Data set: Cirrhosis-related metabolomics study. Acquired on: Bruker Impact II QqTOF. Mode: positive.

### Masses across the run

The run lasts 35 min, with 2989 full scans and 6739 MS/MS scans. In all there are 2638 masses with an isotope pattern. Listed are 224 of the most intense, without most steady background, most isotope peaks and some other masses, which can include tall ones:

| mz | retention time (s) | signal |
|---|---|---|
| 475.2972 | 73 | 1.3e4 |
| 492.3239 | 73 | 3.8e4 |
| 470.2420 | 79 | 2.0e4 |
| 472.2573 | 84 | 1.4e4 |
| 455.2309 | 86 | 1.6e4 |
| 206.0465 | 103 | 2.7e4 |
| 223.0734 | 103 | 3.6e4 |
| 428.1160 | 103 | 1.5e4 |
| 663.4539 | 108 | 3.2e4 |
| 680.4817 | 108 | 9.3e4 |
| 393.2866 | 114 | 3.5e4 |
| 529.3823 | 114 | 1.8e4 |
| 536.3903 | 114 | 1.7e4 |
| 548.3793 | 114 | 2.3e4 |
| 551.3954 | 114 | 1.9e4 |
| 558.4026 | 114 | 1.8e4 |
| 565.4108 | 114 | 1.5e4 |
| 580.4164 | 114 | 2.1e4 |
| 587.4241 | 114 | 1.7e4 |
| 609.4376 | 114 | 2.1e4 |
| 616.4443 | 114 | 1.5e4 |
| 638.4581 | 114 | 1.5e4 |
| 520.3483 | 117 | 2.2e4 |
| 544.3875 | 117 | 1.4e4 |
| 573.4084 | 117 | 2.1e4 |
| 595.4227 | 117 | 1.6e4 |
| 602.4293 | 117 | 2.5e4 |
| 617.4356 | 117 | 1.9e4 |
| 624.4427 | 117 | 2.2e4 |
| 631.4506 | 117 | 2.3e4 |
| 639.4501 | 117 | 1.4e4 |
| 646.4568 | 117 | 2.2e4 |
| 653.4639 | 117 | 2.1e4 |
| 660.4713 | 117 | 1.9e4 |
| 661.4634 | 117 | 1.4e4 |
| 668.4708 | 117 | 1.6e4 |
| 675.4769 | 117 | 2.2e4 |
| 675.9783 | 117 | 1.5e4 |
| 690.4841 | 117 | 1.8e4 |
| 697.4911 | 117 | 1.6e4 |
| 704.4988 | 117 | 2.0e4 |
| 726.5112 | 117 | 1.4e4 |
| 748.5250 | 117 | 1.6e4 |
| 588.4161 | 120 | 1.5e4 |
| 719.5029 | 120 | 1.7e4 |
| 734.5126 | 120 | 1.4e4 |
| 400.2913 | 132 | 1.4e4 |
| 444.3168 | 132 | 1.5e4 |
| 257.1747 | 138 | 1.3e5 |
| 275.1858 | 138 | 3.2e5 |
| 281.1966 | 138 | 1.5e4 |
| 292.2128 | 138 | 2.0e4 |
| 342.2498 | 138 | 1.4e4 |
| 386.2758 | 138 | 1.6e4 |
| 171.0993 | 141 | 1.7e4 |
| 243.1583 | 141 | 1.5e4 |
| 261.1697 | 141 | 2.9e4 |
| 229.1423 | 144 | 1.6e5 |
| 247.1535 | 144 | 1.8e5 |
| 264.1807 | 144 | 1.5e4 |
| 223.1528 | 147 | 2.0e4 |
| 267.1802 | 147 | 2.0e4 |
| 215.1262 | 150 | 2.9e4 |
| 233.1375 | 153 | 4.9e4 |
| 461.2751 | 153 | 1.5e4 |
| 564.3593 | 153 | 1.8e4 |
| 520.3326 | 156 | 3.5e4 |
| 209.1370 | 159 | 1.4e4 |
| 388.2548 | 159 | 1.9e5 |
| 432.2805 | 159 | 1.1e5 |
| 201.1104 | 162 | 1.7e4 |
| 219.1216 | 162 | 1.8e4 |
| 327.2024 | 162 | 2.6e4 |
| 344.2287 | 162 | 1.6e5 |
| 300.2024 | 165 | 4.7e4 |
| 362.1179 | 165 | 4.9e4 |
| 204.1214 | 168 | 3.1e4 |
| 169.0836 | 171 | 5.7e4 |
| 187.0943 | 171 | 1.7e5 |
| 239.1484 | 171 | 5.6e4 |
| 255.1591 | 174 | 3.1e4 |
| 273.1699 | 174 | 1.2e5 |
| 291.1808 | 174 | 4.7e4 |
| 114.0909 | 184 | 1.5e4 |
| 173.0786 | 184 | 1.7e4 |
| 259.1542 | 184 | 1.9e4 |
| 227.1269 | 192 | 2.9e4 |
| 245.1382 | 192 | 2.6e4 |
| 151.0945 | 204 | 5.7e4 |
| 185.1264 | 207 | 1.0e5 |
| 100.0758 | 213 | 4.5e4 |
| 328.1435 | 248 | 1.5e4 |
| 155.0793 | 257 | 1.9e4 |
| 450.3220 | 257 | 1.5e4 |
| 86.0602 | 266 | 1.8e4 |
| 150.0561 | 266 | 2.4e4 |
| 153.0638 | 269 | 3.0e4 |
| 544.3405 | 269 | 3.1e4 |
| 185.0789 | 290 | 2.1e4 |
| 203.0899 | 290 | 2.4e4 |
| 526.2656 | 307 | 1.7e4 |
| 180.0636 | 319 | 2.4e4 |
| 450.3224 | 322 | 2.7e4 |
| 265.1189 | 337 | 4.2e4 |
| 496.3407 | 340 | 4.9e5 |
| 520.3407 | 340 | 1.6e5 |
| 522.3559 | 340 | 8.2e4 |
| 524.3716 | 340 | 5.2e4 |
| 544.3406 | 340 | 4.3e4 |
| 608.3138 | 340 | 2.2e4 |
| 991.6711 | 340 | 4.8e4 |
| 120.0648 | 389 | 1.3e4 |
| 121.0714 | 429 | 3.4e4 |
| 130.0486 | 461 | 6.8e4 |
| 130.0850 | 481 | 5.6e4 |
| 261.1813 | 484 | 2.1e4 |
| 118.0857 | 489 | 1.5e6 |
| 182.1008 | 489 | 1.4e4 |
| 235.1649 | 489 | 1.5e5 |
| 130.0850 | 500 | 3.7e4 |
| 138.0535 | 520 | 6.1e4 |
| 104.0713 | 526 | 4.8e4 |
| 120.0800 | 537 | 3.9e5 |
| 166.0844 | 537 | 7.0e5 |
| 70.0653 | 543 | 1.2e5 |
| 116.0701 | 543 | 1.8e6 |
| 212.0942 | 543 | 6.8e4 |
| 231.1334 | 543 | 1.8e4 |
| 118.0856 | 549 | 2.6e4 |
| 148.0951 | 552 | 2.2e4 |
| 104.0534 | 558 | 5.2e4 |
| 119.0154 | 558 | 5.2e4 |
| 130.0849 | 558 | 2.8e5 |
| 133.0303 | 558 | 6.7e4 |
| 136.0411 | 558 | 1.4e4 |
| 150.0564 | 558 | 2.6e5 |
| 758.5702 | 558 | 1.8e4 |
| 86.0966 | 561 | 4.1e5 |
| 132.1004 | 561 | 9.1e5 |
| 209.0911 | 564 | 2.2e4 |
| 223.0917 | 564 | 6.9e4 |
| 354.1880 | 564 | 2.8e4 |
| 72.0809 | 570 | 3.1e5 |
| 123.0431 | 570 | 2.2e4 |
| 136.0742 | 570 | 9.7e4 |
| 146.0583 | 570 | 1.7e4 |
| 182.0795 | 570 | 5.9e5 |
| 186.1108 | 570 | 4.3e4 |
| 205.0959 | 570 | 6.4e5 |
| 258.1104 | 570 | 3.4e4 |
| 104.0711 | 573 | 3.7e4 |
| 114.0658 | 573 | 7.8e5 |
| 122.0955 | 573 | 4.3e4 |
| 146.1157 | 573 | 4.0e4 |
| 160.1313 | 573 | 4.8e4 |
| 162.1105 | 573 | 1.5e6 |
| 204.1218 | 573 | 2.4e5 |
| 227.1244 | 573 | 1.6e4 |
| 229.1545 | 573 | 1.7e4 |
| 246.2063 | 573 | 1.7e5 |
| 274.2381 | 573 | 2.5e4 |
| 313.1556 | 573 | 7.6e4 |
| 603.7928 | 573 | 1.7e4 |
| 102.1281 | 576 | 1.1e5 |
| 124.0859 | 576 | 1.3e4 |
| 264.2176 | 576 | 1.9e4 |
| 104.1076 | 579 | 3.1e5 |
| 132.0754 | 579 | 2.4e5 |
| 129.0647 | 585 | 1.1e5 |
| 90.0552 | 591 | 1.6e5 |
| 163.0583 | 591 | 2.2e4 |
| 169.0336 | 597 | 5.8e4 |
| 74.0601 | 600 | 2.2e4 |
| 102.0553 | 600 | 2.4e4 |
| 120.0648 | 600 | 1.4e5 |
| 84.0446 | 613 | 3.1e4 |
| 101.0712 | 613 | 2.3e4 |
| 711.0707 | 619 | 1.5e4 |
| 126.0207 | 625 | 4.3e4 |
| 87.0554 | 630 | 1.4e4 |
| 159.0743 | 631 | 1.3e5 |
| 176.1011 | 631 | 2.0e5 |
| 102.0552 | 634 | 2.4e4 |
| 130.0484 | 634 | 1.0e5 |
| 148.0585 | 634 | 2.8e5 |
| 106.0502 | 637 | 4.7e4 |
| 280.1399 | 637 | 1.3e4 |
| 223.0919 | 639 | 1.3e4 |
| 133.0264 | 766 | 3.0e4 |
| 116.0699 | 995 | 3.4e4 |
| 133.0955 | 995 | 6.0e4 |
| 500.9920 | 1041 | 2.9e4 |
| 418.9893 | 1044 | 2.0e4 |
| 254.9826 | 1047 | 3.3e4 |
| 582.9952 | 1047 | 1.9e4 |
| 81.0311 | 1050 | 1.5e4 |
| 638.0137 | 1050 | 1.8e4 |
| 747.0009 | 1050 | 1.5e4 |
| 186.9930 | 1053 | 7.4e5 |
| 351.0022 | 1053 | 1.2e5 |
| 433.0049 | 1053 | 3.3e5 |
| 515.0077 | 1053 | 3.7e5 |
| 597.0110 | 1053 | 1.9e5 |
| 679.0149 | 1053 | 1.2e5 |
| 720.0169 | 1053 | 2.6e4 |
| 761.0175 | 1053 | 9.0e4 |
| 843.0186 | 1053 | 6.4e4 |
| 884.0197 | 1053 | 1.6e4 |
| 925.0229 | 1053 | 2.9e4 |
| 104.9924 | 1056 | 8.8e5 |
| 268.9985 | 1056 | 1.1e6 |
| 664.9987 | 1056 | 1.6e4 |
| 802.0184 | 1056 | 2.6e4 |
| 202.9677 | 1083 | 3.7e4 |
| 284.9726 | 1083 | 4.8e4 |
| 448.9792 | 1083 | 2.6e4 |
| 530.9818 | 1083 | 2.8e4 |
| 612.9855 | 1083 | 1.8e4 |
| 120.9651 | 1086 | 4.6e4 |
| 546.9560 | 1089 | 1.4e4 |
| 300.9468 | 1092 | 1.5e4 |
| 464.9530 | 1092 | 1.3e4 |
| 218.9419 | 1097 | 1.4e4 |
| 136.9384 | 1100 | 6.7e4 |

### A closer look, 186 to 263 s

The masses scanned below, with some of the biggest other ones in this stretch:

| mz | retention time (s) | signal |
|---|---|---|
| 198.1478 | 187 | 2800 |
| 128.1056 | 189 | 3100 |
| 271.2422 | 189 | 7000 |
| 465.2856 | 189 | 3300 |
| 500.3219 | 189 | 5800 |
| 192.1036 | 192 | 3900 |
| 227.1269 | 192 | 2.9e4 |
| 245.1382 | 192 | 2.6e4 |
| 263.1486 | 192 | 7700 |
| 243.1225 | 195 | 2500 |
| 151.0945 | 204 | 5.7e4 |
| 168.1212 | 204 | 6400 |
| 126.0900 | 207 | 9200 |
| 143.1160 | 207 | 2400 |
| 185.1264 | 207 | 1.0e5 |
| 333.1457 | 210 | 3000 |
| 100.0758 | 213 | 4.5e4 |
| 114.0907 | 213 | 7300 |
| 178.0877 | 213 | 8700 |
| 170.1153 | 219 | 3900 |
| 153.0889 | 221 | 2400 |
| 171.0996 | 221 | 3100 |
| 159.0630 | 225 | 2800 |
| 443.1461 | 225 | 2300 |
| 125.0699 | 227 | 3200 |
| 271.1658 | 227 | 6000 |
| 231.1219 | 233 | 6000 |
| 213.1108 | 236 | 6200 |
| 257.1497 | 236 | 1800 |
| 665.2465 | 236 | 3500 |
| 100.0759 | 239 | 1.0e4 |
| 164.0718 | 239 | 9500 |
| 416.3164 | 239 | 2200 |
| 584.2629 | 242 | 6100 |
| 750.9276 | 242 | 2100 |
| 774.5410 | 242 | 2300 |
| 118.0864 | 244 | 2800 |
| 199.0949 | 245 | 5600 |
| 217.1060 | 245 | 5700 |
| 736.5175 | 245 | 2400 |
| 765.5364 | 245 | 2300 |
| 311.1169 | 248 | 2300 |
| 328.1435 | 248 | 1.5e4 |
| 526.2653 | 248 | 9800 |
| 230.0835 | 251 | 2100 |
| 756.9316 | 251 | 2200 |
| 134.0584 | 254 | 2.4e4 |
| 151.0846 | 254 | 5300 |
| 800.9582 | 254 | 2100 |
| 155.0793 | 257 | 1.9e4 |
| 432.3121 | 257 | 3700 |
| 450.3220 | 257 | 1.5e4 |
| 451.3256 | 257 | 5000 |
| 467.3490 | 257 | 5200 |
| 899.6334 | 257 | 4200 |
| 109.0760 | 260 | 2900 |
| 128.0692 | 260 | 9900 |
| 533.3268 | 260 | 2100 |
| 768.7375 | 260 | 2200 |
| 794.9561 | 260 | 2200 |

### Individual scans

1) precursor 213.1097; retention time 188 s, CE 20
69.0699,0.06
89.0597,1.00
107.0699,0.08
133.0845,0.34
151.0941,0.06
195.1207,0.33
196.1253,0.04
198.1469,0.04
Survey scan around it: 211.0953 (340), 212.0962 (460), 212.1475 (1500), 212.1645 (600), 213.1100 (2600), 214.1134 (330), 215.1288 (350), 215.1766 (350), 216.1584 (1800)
Best ion formula, uncertain: C11H17O4+. May be an in-source fragment.
Annotated peaks:
- 69.0699 C5H9+
- 89.0597 C4H9O2+
- 107.0699 C4H11O3+
- 133.0845 C6H13O3+ (loss of C5H4O)

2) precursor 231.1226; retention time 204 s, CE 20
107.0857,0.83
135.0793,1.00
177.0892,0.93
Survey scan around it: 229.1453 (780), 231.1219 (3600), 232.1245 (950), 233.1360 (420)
Best ion formula, uncertain: C11H19O5+. This spectrum alone may not be enough to confirm it.
Annotated peaks:
- 107.0857 C8H11+
- 135.0793 C9H11O+
- 177.0892 C11H13O2+ (loss of 3 H2O)

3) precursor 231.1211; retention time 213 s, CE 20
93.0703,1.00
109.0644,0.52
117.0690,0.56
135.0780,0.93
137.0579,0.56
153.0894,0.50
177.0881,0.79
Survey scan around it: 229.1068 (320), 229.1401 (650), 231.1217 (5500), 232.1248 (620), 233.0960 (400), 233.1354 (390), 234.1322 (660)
Best ion formula, uncertain: C11H19O5+.
Structure candidates for C11H18O5 [M+H]+, most likely first:
- Necpyrone B, COC1=CC(=O)OC(C(O)CCC(C)O)C1, p=0.11
- something else, p=0.89
Annotated peaks:
- 93.0703 C7H9+
- 109.0644 C7H9O+
- 117.0690 C9H9+
- 137.0579 C8H9O2+
- 153.0894 C9H13O2+ (loss of C2H6O3)

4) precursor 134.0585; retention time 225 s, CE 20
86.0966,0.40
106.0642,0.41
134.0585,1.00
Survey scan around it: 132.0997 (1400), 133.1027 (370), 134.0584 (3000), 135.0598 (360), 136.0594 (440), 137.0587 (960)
The ion is C8H8NO+. This scan alone may not settle the call.
Structure candidates, most likely first:
- 2-Amino-3-methylbenzoic acid, Cc1cccc(C(=O)O)c1N as [M+H-H2O]+, p=0.09
- 2,3-dihydroindol-7-one, O=C1C=CC=C2CCN=C12 as [M+H]+, p=0.04
- 2-Oxindole, O=C1Cc2ccccc2N1 as [M+H]+, p=0.04
- 2-hydroxycyclohepta-1,3,6-triene-1-carbonitrile, N#CC1=C(O)C=CCC=C1 as [M+H]+, p=0.04
- 1,5-dihydrocyclopenta[b]pyridin-4-one, O=c1cc[nH]c2c1CC=C2 as [M+H]+, p=0.04
- something else, p=0.75
Annotated peaks:
- 106.0642 C7H8N+ (loss of CO)
- 134.0585 C8H8NO+ precursor

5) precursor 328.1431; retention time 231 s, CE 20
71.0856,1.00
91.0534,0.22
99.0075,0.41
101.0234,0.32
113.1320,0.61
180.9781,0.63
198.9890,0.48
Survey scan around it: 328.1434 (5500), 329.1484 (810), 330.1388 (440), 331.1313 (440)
Likely formula C12H22O7S ([M+NH4]+, ion C12H26NO7S+). Likely class: Fatty Acyls. This scan alone may not settle the call.
Structure candidates for C12H22O7S [M+NH4]+, most likely first:
- 4-(2-ethylhexoxy)-4-oxo-2-sulfobutanoic acid, CCCCC(CC)COC(=O)CC(C(=O)O)S(=O)(=O)O, p=0.24
- 4-(2-ethylhexoxy)-4-oxo-3-sulfobutanoic acid, CCCCC(CC)COC(=O)C(CC(=O)O)S(=O)(=O)O, p=0.13
- 4-octoxy-4-oxo-3-sulfobutanoic acid, CCCCCCCCOC(=O)C(CC(=O)O)S(=O)(=O)O, p=0.05
- 4-octoxy-4-oxo-2-sulfobutanoic acid, CCCCCCCCOC(=O)CC(C(=O)O)S(=O)(=O)O, p=0.04
- something else, p=0.54
Annotated peaks:
- 71.0856 C5H11+
- 91.0534 C7H7+
- 99.0075 C4H3O3+
- 101.0234 C4H5O3+
- 113.1320 C8H17+
- 198.9890 C4H7O7S+

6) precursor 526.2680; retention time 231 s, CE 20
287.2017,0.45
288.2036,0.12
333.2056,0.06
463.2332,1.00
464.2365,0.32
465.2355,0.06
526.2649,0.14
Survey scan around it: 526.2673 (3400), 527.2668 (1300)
Likely formula C26H36O10 ([M+NH4]+, ion C26H40NO10+).
Annotated peaks:
- 287.2017 C19H27O2+
- 333.2056 C20H29O4+
- 463.2332 C25H35O8+ (loss of CH5NO2)
- 526.2649 C26H40NO10+ precursor

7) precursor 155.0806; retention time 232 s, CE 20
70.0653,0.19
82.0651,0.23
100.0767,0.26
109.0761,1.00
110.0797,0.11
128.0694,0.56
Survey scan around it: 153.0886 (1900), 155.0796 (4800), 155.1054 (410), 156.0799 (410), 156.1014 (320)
[M+H]+ of C7H10N2O2, probably 1-(cyanomethyl)pyrrolidine-2-carboxylic acid, N#CCN1CCCC1C(=O)O. Likely class: Carboxylic acids and derivatives.
Structure candidates for C7H10N2O2 [M+H]+, most likely first:
- 1-(cyanomethyl)pyrrolidine-2-carboxylic acid, N#CCN1CCCC1C(=O)O, p=0.72
- something else, p=0.28
Annotated peaks:
- 70.0653 C4H8N+ pyrrolinium (proline/pyrrolidine immonium)
- 82.0651 C5H8N+ (loss of C2H3NO2)
- 100.0767 C5H10NO+ (loss of C2HNO)
- 109.0761 C6H9N2+ (loss of CH2O2)
- 128.0694 C6H10NO2+ (loss of HCN)

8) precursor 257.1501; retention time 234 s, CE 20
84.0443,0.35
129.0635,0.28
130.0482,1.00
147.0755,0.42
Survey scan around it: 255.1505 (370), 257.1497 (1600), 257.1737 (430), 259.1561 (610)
Likely formula C12H20N2O4 ([M+H]+, ion C12H21N2O4+). Likely class: Carboxylic acids and derivatives.
Structure candidates for C12H20N2O4 [M+H]+, most likely first:
- N(2)-[(2E)-3-methylhex-2-enoyl]-glutamine, CCCC(C)=CC(=O)NC(CCC(N)=O)C(=O)O, p=0.15
- 5-amino-2-(hept-2-enoylamino)-5-oxopentanoic acid, CCCCC=CC(=O)NC(CCC(N)=O)C(=O)O (in silico), p=0.14
- something else, p=0.71
Annotated peaks:
- 84.0443 C4H6NO+
- 130.0482 C5H8NO3+
- 147.0755 C5H11N2O3+

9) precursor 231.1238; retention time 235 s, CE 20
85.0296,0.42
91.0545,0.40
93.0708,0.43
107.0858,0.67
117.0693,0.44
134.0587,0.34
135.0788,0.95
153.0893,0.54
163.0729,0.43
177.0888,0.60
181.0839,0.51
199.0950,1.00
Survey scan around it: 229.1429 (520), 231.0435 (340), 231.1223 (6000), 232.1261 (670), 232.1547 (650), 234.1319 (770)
Best ion formula, uncertain: C11H19O5+. This ion alone may not settle the call.
Annotated peaks:
- 85.0296 C4H5O2+
- 91.0545 C7H7+
- 93.0708 C7H9+
- 107.0858 C8H11+
- 117.0693 C9H9+
- 135.0788 C9H11O+
- 153.0893 C9H13O2+ (loss of C2H6O3)
- 177.0888 C11H13O2+ (loss of 3 H2O)
- 181.0839 C10H13O3+
- 199.0950 C10H15O4+ (loss of CH4O)

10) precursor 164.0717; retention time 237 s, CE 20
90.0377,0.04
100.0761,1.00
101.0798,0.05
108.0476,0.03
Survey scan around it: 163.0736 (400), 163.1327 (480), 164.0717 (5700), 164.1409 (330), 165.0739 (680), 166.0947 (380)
Best ion formula, uncertain: C6H14NO2S+.
Annotated peaks:
- 90.0377 C3H8NS+ (loss of C3H6O2)
- 100.0761 C5H10NO+ (loss of CH4OS)

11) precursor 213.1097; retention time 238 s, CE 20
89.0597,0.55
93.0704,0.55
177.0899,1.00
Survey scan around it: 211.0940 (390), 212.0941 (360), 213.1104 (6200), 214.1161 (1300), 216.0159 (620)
Likely formula C11H16O4 ([M+H]+, ion C11H17O4+). This scan alone may not settle the call.
Annotated peaks:
- 89.0597 C4H9O2+
- 93.0704 C7H9+
- 177.0899 C11H13O2+ (loss of 2 H2O)

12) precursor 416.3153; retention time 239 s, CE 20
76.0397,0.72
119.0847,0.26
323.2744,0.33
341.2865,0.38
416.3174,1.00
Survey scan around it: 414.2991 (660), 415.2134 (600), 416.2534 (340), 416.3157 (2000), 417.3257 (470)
Likely formula C26H41NO3 ([M+H]+, ion C26H42NO3+). Likely class: Steroids and steroid derivatives.
Annotated peaks:
- 76.0397 C2H6NO2+
- 119.0847 C9H11+
- 323.2744 C24H35+ (loss of C2H7NO3)
- 341.2865 C24H37O+ (loss of C2H5NO2)
- 416.3174 C26H42NO3+ precursor

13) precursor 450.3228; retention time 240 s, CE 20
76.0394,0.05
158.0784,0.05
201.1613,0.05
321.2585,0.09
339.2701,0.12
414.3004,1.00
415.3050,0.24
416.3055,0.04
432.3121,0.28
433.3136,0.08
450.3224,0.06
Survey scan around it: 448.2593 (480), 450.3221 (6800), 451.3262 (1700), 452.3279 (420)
[M+H]+ of C26H43NO5: Glycoursodeoxycholic acid, CC(CCC(=O)NCC(=O)O)C1CCC2C3C(O)CC4CC(O)CCC4(C)C3CCC12C, or an isomer much like it. Likely class: Steroids and steroid derivatives.
Annotated peaks:
- 76.0394 C2H6NO2+
- 201.1613 C15H21+
- 321.2585 C24H33+
- 339.2701 C24H35O+
- 414.3004 C26H40NO3+ (loss of 2 H2O)
- 432.3121 C26H42NO4+ (loss of H2O)
- 450.3224 C26H44NO5+ precursor

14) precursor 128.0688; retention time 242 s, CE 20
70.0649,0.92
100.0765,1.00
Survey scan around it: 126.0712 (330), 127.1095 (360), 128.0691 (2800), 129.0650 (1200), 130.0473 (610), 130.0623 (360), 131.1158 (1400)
Appears at about the same time as scan 7, which has this ion among its fragments, so it may be a piece formed before the scan. From this scan alone: The ion is C6H10NO2+.
Annotated peaks:
- 70.0649 C4H8N+ (loss of C2H2O2)
- 100.0765 C5H10NO+ (loss of CO)

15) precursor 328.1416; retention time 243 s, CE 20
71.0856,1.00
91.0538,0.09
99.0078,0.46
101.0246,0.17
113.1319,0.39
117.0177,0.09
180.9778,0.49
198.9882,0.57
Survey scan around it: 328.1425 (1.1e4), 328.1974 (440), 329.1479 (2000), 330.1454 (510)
Likely formula C12H22O7S ([M+NH4]+, ion C12H26NO7S+). Likely class: Fatty Acyls.
Structure candidates for C12H22O7S [M+NH4]+, most likely first:
- 4-(2-ethylhexoxy)-4-oxo-2-sulfobutanoic acid, CCCCC(CC)COC(=O)CC(C(=O)O)S(=O)(=O)O, p=0.27
- 4-(2-ethylhexoxy)-4-oxo-3-sulfobutanoic acid, CCCCC(CC)COC(=O)C(CC(=O)O)S(=O)(=O)O, p=0.15
- 4-octoxy-4-oxo-3-sulfobutanoic acid, CCCCCCCCOC(=O)C(CC(=O)O)S(=O)(=O)O, p=0.05
- 4-octoxy-4-oxo-2-sulfobutanoic acid, CCCCCCCCOC(=O)CC(C(=O)O)S(=O)(=O)O, p=0.04
- something else, p=0.49
Annotated peaks:
- 71.0856 C5H11+
- 91.0538 C7H7+
- 99.0078 C4H3O3+
- 101.0246 C4H5O3+
- 113.1319 C8H17+
- 117.0177 C4H5O4+
- 198.9882 C4H7O7S+

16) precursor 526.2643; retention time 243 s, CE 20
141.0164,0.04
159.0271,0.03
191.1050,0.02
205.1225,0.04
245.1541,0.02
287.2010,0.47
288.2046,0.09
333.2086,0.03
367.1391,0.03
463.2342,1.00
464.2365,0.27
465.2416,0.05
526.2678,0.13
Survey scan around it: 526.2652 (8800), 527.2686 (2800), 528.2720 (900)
Likely formula C26H36O10 ([M+NH4]+, ion C26H40NO10+). Likely class: Prenol lipids.
Annotated peaks:
- 205.1225 C13H17O2+
- 287.2010 C19H27O2+
- 463.2342 C25H35O8+ (loss of CH5NO2)
- 526.2678 C26H40NO10+ precursor

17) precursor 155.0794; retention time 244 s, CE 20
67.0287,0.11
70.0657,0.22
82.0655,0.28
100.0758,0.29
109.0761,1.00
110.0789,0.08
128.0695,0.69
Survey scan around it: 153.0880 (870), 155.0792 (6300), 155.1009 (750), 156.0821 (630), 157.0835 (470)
[M+H]+ of C7H10N2O2, probably 1-(cyanomethyl)pyrrolidine-2-carboxylic acid, N#CCN1CCCC1C(=O)O. Likely class: Carboxylic acids and derivatives.
Structure candidates for C7H10N2O2 [M+H]+, most likely first:
- 1-(cyanomethyl)pyrrolidine-2-carboxylic acid, N#CCN1CCCC1C(=O)O, p=0.72
- something else, p=0.28
Annotated peaks:
- 67.0287 C3H3N2+ (loss of C4H8O2)
- 70.0657 C4H8N+ pyrrolinium (proline/pyrrolidine immonium)
- 82.0655 C5H8N+ (loss of C2H3NO2)
- 100.0758 C5H10NO+ (loss of C2HNO)
- 109.0761 C6H9N2+ (loss of CH2O2)
- 128.0695 C6H10NO2+ (loss of HCN)

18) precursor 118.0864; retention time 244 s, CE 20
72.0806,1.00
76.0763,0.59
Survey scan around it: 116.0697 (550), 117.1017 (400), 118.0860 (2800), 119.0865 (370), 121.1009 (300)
The ion is C5H12NO2+. Likely class: Carboxylic acids and derivatives.
Annotated peaks:
- 72.0806 C4H10N+ (loss of CH2O2)
- 76.0763 C3H10NO+ (loss of C2H2O)

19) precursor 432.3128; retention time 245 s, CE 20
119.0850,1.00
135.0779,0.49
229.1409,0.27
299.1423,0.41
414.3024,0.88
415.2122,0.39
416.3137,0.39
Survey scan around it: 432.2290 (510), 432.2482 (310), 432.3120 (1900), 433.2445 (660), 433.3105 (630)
Comes out with scan 13, whose fragments include this mass, so it may be a piece formed before the scan. From this scan alone: The ion is C26H42NO4+. This scan alone may not settle the call.
Annotated peaks:
- 119.0850 C9H11+
- 229.1409 C12H21O4+
- 414.3024 C26H40NO3+ (loss of H2O)

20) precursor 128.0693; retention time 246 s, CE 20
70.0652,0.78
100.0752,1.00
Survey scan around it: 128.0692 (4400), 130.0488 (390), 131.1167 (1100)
This mass peaks at the same time as that of scan 7, which has this ion among its fragments, so it may be a piece broken off in the ion source. Without that clue: The ion is C6H10NO2+. May be an in-source fragment.
Annotated peaks:
- 70.0652 C4H8N+ (loss of C2H2O2)
- 100.0752 C5H10NO+ (loss of CO)

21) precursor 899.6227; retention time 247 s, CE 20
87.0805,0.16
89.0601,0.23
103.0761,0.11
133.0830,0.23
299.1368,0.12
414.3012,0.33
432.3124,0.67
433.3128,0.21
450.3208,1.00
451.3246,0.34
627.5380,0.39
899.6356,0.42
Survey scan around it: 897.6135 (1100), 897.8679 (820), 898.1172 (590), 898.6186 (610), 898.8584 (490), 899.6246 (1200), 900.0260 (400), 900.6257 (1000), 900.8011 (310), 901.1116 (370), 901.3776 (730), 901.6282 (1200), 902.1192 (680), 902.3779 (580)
Elutes with scan 13, and the two masses fit one molecule, C26H43NO5, as [M+H]+ there and [2M+H]+ here. So this ion is probably C52H87N2O10+.
Annotated peaks:
- 87.0805 C5H11O+
- 103.0761 C5H11O2+
- 299.1368 C17H19N2O3+
- 414.3012 C26H40NO3+
- 432.3124 C26H42NO4+
- 450.3208 C26H44NO5+
- 899.6356 C52H87N2O10+ precursor

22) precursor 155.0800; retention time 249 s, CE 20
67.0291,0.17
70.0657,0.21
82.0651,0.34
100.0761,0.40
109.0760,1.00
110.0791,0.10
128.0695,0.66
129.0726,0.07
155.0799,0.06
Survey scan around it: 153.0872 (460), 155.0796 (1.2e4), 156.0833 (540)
[M+H]+ of C7H10N2O2, probably 1-(cyanomethyl)pyrrolidine-2-carboxylic acid, N#CCN1CCCC1C(=O)O. Likely class: Carboxylic acids and derivatives.
Structure candidates for C7H10N2O2 [M+H]+, most likely first:
- 1-(cyanomethyl)pyrrolidine-2-carboxylic acid, N#CCN1CCCC1C(=O)O, p=0.72
- something else, p=0.28
Annotated peaks:
- 67.0291 C3H3N2+ (loss of C4H8O2)
- 70.0657 C4H8N+ pyrrolinium (proline/pyrrolidine immonium)
- 82.0651 C5H8N+ (loss of C2H3NO2)
- 100.0761 C5H10NO+ (loss of C2HNO)
- 109.0760 C6H9N2+ (loss of CH2O2)
- 128.0695 C6H10NO2+ (loss of HCN)
- 155.0799 C7H11N2O2+ precursor

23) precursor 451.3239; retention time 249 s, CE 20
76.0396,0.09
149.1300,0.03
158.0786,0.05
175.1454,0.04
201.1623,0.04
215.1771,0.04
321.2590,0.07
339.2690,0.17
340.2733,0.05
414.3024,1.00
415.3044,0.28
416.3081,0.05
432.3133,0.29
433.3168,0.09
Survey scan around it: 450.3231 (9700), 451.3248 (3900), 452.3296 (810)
[M+H]+ of C26H43NO5: Glycoursodeoxycholic acid, CC(CCC(=O)NCC(=O)O)C1CCC2C3C(O)CC4CC(O)CCC4(C)C3CCC12C, or an isomer much like it. Likely class: Steroids and steroid derivatives. What was isolated is the M+1 isotope of that ion.

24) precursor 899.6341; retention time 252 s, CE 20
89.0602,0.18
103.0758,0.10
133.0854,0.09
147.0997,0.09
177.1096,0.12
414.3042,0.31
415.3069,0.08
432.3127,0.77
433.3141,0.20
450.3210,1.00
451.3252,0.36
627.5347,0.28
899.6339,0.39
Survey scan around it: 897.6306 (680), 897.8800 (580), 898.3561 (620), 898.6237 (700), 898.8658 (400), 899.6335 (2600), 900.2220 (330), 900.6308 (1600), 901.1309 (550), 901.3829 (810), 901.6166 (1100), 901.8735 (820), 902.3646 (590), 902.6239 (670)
This mass peaks at the same time as that of scan 13, and together they fit one molecule, C26H43NO5, as [M+H]+ there and [2M+H]+ here. The ion is then C52H87N2O10+.
Annotated peaks:
- 103.0758 C5H11O2+
- 147.0997 C7H15O3+
- 432.3127 C26H42NO4+
- 450.3210 C26H44NO5+
- 899.6339 C52H87N2O10+ precursor

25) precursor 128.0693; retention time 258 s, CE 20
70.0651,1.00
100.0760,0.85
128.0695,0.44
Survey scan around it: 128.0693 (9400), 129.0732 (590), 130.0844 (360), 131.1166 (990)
This mass peaks at the same time as that of scan 7, whose fragments include this mass, so it may be a piece formed before the scan. Without that clue: The ion is C6H10NO2+. May be an in-source fragment.
Annotated peaks:
- 70.0651 C4H8N+ (loss of C2H2O2)
- 100.0760 C5H10NO+ (loss of CO)
- 128.0695 C6H10NO2+ precursor

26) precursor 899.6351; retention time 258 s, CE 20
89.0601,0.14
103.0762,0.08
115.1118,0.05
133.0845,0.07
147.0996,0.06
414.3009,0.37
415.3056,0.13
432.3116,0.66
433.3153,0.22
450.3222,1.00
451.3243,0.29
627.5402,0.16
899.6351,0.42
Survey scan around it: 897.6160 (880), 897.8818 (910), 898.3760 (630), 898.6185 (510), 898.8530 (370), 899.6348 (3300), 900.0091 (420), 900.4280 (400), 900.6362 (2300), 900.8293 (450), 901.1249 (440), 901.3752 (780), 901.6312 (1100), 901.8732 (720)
This mass peaks at the same time as that of scan 13, and together they fit one molecule, C26H43NO5, as [M+H]+ there and [2M+H]+ here. That would make the ion C52H87N2O10+.
Annotated peaks:
- 103.0762 C5H11O2+
- 115.1118 C7H15O+
- 147.0996 C7H15O3+
- 414.3009 C26H40NO3+
- 432.3116 C26H42NO4+
- 450.3222 C26H44NO5+
- 899.6351 C52H87N2O10+ precursor

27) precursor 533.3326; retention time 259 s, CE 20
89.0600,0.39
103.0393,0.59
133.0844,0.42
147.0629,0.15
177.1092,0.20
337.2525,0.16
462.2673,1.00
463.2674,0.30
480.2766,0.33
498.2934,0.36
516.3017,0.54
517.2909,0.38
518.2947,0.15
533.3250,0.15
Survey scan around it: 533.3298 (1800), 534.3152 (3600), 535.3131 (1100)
[M+NH4]+ of C26H45NO7S; a weak lead is Taurocholic acid, CC(CCC(=O)NCCS(=O)(=O)O)C1CCC2C3C(O)CC4CC(O)CCC4(C)C3CC(O)C12C or something close to it. Likely class: Steroids and steroid derivatives.
Structure candidates for C26H45NO7S [M+NH4]+, most likely first:
- Taurocholic acid, CC(CCC(=O)NCCS(=O)(=O)O)C1CCC2C3C(O)CC4CC(O)CCC4(C)C3CC(O)C12C, p=0.16
- CC(CCC(=O)NCCS(=O)(=O)O)C1CCC2C3C(O)CC4CC(O)CCC4(C)C3(O)CCC12C, p=0.09
- CC(CCC(=O)NCCS(=O)(=O)O)C1CCC2C3CC(O)C4CC(O)CCC4(C)C3CC(O)C12C, p=0.05
- something else, p=0.70
Annotated peaks:
- 103.0393 C4H7O3+
- 462.2673 C26H40NO4S+
- 463.2674 C23H43O7S+ (loss of C3H6N2)
- 480.2766 C26H42NO5S+ (loss of 2 H2O + NH3)
- 498.2934 C26H44NO6S+ (loss of H2O + NH3)
- 516.3017 C26H46NO7S+ (loss of NH3)
- 517.2909 C25H45N2O7S+ (loss of CH4)
- 533.3250 C26H49N2O7S+ precursor

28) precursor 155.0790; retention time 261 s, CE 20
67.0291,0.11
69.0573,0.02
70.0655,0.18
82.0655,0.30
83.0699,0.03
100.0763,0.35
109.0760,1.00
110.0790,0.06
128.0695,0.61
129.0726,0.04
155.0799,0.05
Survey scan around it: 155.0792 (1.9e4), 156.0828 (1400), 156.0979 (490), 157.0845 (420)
[M+H]+ of C7H10N2O2, probably 1-(cyanomethyl)pyrrolidine-2-carboxylic acid, N#CCN1CCCC1C(=O)O. Likely class: Carboxylic acids and derivatives.
Structure candidates for C7H10N2O2 [M+H]+, most likely first:
- 1-(cyanomethyl)pyrrolidine-2-carboxylic acid, N#CCN1CCCC1C(=O)O, p=0.72
- something else, p=0.28
Annotated peaks:
- 67.0291 C3H3N2+ (loss of C4H8O2)
- 70.0655 C4H8N+ pyrrolinium (proline/pyrrolidine immonium)
- 82.0655 C5H8N+ (loss of C2H3NO2)
- 100.0763 C5H10NO+ (loss of C2HNO)
- 109.0760 C6H9N2+ (loss of CH2O2)
- 128.0695 C6H10NO2+ (loss of HCN)
- 155.0799 C7H11N2O2+ precursor

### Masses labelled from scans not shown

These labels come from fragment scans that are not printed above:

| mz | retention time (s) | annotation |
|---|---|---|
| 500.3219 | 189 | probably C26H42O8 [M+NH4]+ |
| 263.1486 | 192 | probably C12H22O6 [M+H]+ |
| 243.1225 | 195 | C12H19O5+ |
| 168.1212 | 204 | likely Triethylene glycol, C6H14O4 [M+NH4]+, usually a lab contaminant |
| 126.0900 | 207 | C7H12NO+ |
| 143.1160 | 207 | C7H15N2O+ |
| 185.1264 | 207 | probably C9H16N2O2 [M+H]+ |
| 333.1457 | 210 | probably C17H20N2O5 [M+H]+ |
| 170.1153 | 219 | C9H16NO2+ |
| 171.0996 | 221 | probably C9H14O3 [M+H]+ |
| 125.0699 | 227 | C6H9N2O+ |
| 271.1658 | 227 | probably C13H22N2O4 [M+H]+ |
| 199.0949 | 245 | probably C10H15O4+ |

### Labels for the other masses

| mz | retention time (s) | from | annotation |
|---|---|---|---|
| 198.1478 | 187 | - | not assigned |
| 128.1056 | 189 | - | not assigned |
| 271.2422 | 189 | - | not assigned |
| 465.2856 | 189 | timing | probably [M+H-H2O]+ of the molecule that gives 500.3219 (C26H42O8) |
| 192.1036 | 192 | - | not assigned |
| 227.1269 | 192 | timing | probably [M+H-2H2O]+ of the molecule that gives 263.1486 (C12H22O6) |
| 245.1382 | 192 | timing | probably [M+H-H2O]+ of the molecule that gives 263.1486 (C12H22O6) |
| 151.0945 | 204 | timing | probably [M+H]+ of the molecule that gives 168.1212 (likely Triethylene glycol), usually a lab contaminant |
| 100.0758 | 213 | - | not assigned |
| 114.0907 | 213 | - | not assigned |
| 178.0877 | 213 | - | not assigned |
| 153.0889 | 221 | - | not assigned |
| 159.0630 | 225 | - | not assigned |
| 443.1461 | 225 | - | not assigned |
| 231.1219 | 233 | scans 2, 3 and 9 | tentatively C11H19O5+ |
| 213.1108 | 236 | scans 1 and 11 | probably C11H16O4 [M+H]+ |
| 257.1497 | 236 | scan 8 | probably C12H20N2O4 [M+H]+ |
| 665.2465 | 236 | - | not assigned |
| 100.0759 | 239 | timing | probably an in-source fragment of the molecule that gives 164.0718 (tentatively C6H14NO2S+) |
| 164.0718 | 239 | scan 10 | tentatively C6H14NO2S+ |
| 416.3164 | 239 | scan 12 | probably C26H41NO3 [M+H]+ |
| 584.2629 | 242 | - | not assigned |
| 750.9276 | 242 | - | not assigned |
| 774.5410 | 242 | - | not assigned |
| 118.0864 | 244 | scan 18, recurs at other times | C5H12NO2+ (perhaps background, or a peak's tail) |
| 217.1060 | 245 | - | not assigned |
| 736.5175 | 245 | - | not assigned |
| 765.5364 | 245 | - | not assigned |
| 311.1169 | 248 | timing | probably [M+H]+ of the molecule that gives 328.1435 (C12H22O7S) |
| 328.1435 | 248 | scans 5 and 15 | probably C12H22O7S [M+NH4]+ |
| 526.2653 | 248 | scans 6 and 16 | probably C26H36O10 [M+NH4]+ |
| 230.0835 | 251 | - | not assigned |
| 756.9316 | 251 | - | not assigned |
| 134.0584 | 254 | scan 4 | probably C8H8NO+ |
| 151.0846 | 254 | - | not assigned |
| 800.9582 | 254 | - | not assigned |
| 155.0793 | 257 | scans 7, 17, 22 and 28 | likely 1-(cyanomethyl)pyrrolidine-2-carboxylic acid, C7H10N2O2 [M+H]+ |
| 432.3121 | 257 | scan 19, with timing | C26H42NO4+, probably an in-source fragment of the molecule that gives 450.3220 (Glycoursodeoxycholic acid or an isomer) |
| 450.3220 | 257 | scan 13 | Glycoursodeoxycholic acid or an isomer, C26H43NO5 [M+H]+ |
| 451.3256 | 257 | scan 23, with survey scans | probably an isotope peak of 450.3220 |
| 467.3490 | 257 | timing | probably [M+NH4]+ of the molecule that gives 450.3220 (Glycoursodeoxycholic acid or an isomer) |
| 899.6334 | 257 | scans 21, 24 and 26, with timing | probably [2M+H]+ of the molecule that gives 450.3220 (Glycoursodeoxycholic acid or an isomer) |
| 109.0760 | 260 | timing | probably an in-source fragment of the molecule that gives 155.0793 (likely 1-(cyanomethyl)pyrrolidine-2-carboxylic acid) |
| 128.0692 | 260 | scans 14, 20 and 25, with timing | C6H10NO2+, probably an in-source fragment of the molecule that gives 155.0793 (likely 1-(cyanomethyl)pyrrolidine-2-carboxylic acid) |
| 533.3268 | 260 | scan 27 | tentatively Taurocholic acid or an isomer, C26H45NO7S [M+NH4]+ |
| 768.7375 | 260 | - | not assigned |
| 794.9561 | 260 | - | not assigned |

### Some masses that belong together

- At 189 s, 2 masses probably come from one molecule, C26H42O8: 500.3219 [M+NH4]+ and 465.2856 [M+H-H2O]+.
- At 192 s, 3 masses probably come from one molecule, C12H22O6: 263.1486 [M+H]+, 245.1382 [M+H-H2O]+ and 227.1269 [M+H-2H2O]+.
- At 204 s, 2 masses probably come from one molecule, likely Triethylene glycol (C6H14O4), usually a lab contaminant: 168.1212 [M+NH4]+ and 151.0945 [M+H]+.
- At 248 s, 2 masses probably come from one molecule, C12H22O7S: 328.1435 [M+NH4]+ and 311.1169 [M+H]+.
- At 257 s, 3 masses probably come from one molecule, likely 1-(cyanomethyl)pyrrolidine-2-carboxylic acid (C7H10N2O2): 155.0793 [M+H]+, 109.0760 fragment and 128.0692 fragment.
- At 257 s, 4 masses probably come from one molecule, Glycoursodeoxycholic acid or an isomer (C26H43NO5): 450.3220 [M+H]+, 467.3490 [M+NH4]+, 899.6334 [2M+H]+ and 432.3121 fragment.